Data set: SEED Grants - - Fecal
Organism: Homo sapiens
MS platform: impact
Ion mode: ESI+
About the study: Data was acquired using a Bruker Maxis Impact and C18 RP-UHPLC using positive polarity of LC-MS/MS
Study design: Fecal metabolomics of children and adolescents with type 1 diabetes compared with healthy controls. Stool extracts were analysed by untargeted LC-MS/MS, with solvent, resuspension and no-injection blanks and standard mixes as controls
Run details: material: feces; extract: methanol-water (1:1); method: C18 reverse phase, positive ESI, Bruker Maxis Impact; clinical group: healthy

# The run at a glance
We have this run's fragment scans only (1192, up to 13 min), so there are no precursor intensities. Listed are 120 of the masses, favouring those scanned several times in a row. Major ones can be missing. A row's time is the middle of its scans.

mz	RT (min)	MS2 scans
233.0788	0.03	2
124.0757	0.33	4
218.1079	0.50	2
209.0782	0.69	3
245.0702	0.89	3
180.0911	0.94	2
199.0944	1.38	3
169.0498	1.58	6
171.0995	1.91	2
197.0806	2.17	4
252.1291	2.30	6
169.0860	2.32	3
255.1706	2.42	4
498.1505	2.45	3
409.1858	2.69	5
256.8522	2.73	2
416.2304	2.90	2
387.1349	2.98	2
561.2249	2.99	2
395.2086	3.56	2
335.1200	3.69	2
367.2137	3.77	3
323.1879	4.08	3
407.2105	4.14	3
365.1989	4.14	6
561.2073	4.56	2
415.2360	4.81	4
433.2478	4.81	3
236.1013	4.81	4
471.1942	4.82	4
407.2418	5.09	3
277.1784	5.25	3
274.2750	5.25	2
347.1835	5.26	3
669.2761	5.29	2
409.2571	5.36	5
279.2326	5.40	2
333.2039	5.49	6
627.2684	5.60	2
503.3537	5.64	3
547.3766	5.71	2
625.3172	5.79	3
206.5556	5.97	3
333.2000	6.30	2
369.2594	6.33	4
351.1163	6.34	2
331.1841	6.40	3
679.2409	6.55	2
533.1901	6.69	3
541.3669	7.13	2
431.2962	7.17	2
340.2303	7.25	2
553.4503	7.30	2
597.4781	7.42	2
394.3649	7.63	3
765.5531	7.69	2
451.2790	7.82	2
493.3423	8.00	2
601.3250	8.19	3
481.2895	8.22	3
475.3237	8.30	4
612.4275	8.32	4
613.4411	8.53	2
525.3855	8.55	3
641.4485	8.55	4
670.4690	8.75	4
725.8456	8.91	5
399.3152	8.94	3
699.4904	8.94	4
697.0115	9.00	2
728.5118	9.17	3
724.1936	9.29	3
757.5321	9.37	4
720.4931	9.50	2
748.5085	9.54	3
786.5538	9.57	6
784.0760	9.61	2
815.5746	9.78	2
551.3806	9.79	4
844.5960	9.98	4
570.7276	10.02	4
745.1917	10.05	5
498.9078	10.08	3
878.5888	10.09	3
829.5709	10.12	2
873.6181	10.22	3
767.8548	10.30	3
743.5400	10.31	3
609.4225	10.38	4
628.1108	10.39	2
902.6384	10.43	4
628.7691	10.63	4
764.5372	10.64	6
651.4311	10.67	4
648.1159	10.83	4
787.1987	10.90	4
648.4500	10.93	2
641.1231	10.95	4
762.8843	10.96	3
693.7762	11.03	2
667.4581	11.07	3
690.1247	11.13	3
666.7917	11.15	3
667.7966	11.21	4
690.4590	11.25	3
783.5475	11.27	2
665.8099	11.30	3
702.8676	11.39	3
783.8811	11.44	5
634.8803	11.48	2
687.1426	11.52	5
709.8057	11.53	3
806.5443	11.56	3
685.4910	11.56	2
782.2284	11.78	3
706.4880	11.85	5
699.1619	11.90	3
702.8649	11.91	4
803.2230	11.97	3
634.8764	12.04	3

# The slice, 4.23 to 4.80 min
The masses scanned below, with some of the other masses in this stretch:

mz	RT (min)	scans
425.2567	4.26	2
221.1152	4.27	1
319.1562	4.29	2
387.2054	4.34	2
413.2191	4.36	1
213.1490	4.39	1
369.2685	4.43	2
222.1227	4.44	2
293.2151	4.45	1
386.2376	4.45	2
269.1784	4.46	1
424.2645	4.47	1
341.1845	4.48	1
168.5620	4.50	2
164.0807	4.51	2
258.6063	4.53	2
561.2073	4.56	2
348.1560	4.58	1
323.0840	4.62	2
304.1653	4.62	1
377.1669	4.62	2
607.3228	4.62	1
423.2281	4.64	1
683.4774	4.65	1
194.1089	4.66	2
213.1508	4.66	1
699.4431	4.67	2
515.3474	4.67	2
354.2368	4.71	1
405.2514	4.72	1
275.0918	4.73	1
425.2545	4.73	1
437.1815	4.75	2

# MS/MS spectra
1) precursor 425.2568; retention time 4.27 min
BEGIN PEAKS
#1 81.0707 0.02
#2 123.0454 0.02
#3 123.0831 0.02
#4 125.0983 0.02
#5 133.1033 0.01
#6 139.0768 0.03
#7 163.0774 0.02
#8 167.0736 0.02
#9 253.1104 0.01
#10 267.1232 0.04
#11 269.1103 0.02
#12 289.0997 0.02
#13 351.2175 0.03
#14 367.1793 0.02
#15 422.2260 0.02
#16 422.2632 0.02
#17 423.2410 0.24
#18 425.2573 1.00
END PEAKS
Tentative formulas, best first: C24H33N4O3+, score 0.12. Fragments with one fitting formula: 81.0707 C6H9+.

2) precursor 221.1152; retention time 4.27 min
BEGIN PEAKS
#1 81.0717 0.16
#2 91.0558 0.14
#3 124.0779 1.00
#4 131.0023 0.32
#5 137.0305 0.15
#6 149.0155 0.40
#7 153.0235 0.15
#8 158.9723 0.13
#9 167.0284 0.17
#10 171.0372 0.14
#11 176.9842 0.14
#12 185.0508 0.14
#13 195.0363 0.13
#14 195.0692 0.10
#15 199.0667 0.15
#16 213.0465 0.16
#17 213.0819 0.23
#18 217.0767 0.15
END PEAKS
Fragments with one fitting formula: 81.0717 C6H9+.

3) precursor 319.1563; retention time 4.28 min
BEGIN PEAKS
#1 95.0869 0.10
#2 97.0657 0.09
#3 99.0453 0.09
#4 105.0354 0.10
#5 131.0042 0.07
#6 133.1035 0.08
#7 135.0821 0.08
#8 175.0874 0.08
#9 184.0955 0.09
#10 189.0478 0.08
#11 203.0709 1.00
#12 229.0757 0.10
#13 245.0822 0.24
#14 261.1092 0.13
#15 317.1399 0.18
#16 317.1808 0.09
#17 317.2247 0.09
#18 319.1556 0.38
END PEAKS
Tentative composition C18H23O5+. A better scan would help confirm this.
Peaks: 319.1556 = C18H23O5+ (precursor); 245.0822 = C14H13O4+; 203.0709 = C12H11O3+; 135.0821 = C9H11O+; 105.0354 = C7H5O+; 99.0453 = C5H7O2+; 97.0657 = C6H9O+; 95.0869 = C7H11+

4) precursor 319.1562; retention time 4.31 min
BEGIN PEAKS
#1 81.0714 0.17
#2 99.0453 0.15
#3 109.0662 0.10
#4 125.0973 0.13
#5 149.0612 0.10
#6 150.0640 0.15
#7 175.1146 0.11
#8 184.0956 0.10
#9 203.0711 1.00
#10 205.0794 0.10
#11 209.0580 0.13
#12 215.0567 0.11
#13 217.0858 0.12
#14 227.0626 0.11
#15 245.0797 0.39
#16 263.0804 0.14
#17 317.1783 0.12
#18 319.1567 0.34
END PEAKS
Tentative composition C18H23O5+. A better scan would help confirm this.
Peaks: 319.1567 = C18H23O5+ (precursor); 245.0797 = C14H13O4+; 217.0858 = C13H13O3+; 203.0711 = C12H11O3+; 149.0612 = C9H9O2+; 125.0973 = C8H13O+; 109.0662 = C7H9O+; 99.0453 = C5H7O2+; 81.0714 = C6H9+

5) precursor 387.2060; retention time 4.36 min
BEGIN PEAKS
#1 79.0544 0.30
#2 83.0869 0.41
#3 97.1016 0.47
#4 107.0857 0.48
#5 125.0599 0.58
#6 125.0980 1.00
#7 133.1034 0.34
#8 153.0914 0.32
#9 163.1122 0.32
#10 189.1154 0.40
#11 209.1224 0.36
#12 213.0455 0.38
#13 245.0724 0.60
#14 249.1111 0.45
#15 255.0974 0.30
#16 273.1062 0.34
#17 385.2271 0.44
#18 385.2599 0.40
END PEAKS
Fragments with one fitting formula: 125.0980 C8H13O+, 97.1016 C7H13+, 83.0869 C6H11+.

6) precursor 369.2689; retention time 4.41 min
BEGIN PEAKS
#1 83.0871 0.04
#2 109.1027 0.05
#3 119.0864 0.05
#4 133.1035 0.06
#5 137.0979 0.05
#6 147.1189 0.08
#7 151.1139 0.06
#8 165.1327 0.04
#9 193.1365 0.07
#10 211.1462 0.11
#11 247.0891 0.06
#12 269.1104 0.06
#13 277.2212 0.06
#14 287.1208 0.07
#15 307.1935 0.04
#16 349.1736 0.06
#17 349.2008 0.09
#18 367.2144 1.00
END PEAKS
Tentative composition C21H37O5+. A better scan would help confirm this. Much of the strong signal is not assigned to this ion.

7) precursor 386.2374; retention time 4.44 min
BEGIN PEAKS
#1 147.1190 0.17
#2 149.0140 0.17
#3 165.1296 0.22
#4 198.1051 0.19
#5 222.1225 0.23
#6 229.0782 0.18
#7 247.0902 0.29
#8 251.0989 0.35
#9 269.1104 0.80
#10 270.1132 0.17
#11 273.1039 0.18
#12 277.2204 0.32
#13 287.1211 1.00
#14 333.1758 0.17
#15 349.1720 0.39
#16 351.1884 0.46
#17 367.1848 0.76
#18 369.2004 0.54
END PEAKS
Fragments with one fitting formula: 165.1296 C11H17O+.

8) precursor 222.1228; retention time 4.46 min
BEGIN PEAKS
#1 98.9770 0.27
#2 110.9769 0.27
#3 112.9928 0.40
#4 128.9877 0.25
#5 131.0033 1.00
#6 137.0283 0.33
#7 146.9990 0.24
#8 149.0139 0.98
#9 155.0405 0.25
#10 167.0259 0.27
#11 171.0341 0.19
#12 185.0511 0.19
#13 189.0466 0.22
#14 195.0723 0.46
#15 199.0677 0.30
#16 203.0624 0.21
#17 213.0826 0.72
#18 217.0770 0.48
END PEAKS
No confident match or formula.

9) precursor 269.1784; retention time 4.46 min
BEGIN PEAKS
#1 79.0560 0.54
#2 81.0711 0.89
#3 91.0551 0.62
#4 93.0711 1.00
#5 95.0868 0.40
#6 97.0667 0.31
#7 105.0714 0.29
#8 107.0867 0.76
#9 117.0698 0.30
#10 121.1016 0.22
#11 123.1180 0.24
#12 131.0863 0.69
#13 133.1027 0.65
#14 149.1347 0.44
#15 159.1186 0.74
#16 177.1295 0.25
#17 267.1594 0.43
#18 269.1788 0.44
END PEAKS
Tentative composition C15H25O4+. A better scan would help confirm this.
Peaks: 177.1295 = C12H17O+; 159.1186 = C12H15+; 133.1027 = C10H13+; 131.0863 = C10H11+; 123.1180 = C9H15+; 121.1016 = C9H13+; 117.0698 = C9H9+; 107.0867 = C8H11+; 105.0714 = C8H9+; 97.0667 = C6H9O+; 95.0868 = C7H11+; 93.0711 = C7H9+; 91.0551 = C7H7+; 81.0711 = C6H9+; 79.0560 = C6H7+

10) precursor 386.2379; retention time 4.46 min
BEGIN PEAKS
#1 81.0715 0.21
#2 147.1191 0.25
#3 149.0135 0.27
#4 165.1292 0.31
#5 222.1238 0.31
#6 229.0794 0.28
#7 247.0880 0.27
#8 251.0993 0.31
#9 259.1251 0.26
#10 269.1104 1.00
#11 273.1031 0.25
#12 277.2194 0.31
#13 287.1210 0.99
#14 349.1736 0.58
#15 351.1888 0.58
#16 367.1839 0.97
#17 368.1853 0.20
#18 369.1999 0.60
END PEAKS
Fragments with one fitting formula: 81.0715 C6H9+.

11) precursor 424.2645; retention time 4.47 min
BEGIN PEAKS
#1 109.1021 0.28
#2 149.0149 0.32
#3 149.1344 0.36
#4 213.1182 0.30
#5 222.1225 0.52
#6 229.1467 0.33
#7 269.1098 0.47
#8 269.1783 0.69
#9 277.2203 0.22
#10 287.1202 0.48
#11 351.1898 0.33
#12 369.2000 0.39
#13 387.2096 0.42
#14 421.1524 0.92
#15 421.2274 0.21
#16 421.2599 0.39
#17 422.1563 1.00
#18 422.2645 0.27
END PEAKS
Fragments with one fitting formula: 149.1344 C11H17+, 109.1021 C8H13+.

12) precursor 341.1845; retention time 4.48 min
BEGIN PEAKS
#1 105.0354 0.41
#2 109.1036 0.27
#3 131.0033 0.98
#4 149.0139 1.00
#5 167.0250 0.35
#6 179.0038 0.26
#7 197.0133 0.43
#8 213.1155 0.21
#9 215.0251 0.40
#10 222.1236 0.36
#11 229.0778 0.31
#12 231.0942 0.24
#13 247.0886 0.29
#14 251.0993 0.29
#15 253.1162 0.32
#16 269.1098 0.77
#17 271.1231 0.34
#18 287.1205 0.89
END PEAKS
No annotation.

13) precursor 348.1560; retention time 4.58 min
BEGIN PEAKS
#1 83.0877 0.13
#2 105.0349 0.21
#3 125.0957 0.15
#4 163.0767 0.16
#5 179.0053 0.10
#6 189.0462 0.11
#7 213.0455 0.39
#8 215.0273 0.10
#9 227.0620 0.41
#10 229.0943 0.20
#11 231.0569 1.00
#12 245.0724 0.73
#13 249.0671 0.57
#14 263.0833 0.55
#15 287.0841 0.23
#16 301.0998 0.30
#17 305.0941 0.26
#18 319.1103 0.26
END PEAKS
Unassigned.

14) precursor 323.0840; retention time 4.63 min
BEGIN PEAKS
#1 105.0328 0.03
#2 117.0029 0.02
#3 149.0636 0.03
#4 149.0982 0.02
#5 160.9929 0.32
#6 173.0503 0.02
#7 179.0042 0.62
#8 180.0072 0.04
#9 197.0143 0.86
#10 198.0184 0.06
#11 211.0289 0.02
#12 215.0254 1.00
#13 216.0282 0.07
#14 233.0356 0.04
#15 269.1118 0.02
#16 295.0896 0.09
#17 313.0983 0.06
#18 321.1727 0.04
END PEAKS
Tentative formulas, best first: C9H15N4O9+, score 0.27.

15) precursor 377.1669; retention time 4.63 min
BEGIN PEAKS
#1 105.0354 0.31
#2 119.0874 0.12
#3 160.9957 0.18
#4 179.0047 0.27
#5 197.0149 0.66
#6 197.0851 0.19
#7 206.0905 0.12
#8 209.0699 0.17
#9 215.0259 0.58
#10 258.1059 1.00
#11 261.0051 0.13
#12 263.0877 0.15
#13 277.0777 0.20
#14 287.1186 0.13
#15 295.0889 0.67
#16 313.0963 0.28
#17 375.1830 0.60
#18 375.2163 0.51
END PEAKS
No confident match or formula.

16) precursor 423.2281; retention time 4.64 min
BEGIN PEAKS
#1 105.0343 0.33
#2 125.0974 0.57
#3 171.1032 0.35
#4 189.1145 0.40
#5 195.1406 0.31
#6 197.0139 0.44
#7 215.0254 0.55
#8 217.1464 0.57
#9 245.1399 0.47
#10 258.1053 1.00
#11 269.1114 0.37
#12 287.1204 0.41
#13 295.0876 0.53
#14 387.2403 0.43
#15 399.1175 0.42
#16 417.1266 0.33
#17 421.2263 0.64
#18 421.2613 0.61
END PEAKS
Unknown.

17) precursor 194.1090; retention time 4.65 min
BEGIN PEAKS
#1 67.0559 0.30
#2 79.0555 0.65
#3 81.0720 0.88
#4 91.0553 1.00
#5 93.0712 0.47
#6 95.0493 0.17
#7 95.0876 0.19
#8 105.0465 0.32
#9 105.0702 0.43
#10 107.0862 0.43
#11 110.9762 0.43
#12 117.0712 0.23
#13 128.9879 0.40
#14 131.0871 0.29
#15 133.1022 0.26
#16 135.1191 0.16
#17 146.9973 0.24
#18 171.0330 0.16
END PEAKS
Not annotated.

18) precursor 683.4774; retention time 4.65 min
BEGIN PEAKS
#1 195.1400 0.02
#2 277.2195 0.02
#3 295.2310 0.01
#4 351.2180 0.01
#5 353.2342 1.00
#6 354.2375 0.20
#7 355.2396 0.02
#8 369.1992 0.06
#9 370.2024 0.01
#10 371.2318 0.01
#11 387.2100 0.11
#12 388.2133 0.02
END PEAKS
Tentative composition C36H68NaO10+.

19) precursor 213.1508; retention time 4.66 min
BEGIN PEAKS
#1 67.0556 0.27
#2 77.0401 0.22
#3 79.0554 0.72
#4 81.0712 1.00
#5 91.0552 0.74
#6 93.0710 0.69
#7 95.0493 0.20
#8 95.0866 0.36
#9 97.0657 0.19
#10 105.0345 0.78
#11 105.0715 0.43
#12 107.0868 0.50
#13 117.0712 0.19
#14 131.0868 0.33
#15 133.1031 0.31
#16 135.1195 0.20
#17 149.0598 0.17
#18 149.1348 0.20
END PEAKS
Ion formula C12H21O3+; adduct and structure open. A better scan would help confirm this.
Peaks: 133.1031 = C10H13+; 131.0868 = C10H11+; 117.0712 = C9H9+; 107.0868 = C8H11+; 105.0715 = C8H9+; 105.0345 = C7H5O+; 97.0657 = C6H9O+; 95.0866 = C7H11+; 95.0493 = C6H7O+; 93.0710 = C7H9+; 91.0552 = C7H7+; 81.0712 = C6H9+; 79.0554 = C6H7+; 77.0401 = C6H5+; 67.0556 = C5H7+

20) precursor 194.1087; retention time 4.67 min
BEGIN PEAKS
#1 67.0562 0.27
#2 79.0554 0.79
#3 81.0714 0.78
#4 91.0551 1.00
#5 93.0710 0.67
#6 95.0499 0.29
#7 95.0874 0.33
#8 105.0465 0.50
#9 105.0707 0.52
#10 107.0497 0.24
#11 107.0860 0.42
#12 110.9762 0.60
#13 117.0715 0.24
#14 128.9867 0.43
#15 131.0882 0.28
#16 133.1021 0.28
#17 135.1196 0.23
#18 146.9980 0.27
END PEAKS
Unassigned.

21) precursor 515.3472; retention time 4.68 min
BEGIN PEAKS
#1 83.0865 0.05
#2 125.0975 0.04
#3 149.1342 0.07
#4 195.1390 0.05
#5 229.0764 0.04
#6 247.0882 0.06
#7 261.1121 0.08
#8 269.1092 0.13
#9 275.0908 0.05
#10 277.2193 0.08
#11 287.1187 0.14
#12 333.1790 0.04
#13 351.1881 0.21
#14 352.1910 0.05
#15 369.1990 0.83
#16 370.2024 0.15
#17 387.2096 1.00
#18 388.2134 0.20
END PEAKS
Fragments with one fitting formula: 149.1342 C11H17+, 83.0865 C6H11+.

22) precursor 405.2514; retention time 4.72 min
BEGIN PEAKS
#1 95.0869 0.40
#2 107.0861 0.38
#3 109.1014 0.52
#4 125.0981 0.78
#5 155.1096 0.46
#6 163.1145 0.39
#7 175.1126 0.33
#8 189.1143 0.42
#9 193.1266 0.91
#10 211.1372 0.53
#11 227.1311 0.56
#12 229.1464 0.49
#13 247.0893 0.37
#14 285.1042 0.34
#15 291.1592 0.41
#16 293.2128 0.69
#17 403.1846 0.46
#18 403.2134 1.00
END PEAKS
Ion formula C20H37O8+; adduct and structure open. A better scan would help confirm this.
Peaks: 293.2128 = C18H29O3+; 291.1592 = C17H23O4+; 229.1464 = C12H21O4+; 189.1143 = C9H17O4+; 175.1126 = C12H15O+; 125.0981 = C8H13O+; 109.1014 = C8H13+; 107.0861 = C8H11+; 95.0869 = C7H11+

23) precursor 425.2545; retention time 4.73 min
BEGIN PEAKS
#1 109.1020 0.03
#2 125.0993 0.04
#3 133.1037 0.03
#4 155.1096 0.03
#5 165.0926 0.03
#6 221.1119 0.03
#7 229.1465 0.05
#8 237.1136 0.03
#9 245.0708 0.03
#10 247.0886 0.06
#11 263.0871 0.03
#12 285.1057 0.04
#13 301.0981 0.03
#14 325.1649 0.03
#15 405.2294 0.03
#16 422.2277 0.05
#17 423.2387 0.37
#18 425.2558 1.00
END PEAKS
Fragments with one fitting formula: 109.1020 C8H13+.

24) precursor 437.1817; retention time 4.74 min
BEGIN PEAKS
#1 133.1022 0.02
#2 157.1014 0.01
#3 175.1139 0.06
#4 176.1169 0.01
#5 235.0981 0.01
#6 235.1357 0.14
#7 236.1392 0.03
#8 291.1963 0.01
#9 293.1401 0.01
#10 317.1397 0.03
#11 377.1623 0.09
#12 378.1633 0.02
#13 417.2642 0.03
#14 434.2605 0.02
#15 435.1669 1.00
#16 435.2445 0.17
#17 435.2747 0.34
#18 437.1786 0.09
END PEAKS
Tentative composition C20H30NaO9+. A better scan would help confirm this. Much of the strong signal is not assigned to this ion.

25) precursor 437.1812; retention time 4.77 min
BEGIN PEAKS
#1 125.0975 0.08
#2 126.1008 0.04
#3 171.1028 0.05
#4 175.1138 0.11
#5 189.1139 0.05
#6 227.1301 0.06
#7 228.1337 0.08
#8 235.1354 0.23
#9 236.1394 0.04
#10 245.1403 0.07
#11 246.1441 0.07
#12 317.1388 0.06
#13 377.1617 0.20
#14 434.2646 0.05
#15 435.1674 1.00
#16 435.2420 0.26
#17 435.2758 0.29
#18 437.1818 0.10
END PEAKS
Ion C20H30NaO9+, likely [M+Na]+ of C20H30O9; structure open. Much of the strong signal is not assigned to this ion.

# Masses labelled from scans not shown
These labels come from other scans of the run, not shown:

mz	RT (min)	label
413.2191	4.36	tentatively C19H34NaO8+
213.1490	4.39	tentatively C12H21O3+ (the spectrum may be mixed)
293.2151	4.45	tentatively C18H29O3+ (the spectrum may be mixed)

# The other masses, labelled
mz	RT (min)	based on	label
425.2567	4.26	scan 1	unknown
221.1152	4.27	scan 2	unknown
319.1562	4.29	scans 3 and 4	tentatively C18H23O5+
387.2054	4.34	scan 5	unknown
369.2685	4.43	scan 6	tentatively C21H37O5+ (the spectrum may be mixed)
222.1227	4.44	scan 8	unknown
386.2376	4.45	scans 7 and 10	unknown
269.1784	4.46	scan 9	tentatively C15H25O4+
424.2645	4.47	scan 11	unknown
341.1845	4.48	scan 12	unknown
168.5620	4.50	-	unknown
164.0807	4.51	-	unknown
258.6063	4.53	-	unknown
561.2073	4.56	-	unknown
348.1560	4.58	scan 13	unknown
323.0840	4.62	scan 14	unknown
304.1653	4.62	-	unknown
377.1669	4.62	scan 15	unknown
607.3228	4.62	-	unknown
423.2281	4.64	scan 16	unknown
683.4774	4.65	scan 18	tentatively C36H68NaO10+
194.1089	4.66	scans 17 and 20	unknown
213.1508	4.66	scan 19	probably C12H21O3+
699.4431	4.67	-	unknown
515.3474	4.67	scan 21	unknown
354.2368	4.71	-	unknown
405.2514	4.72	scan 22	probably C20H37O8+
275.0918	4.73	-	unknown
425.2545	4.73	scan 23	unknown
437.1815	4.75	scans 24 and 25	probably C20H30O9 [M+Na]+ (the spectrum may be mixed)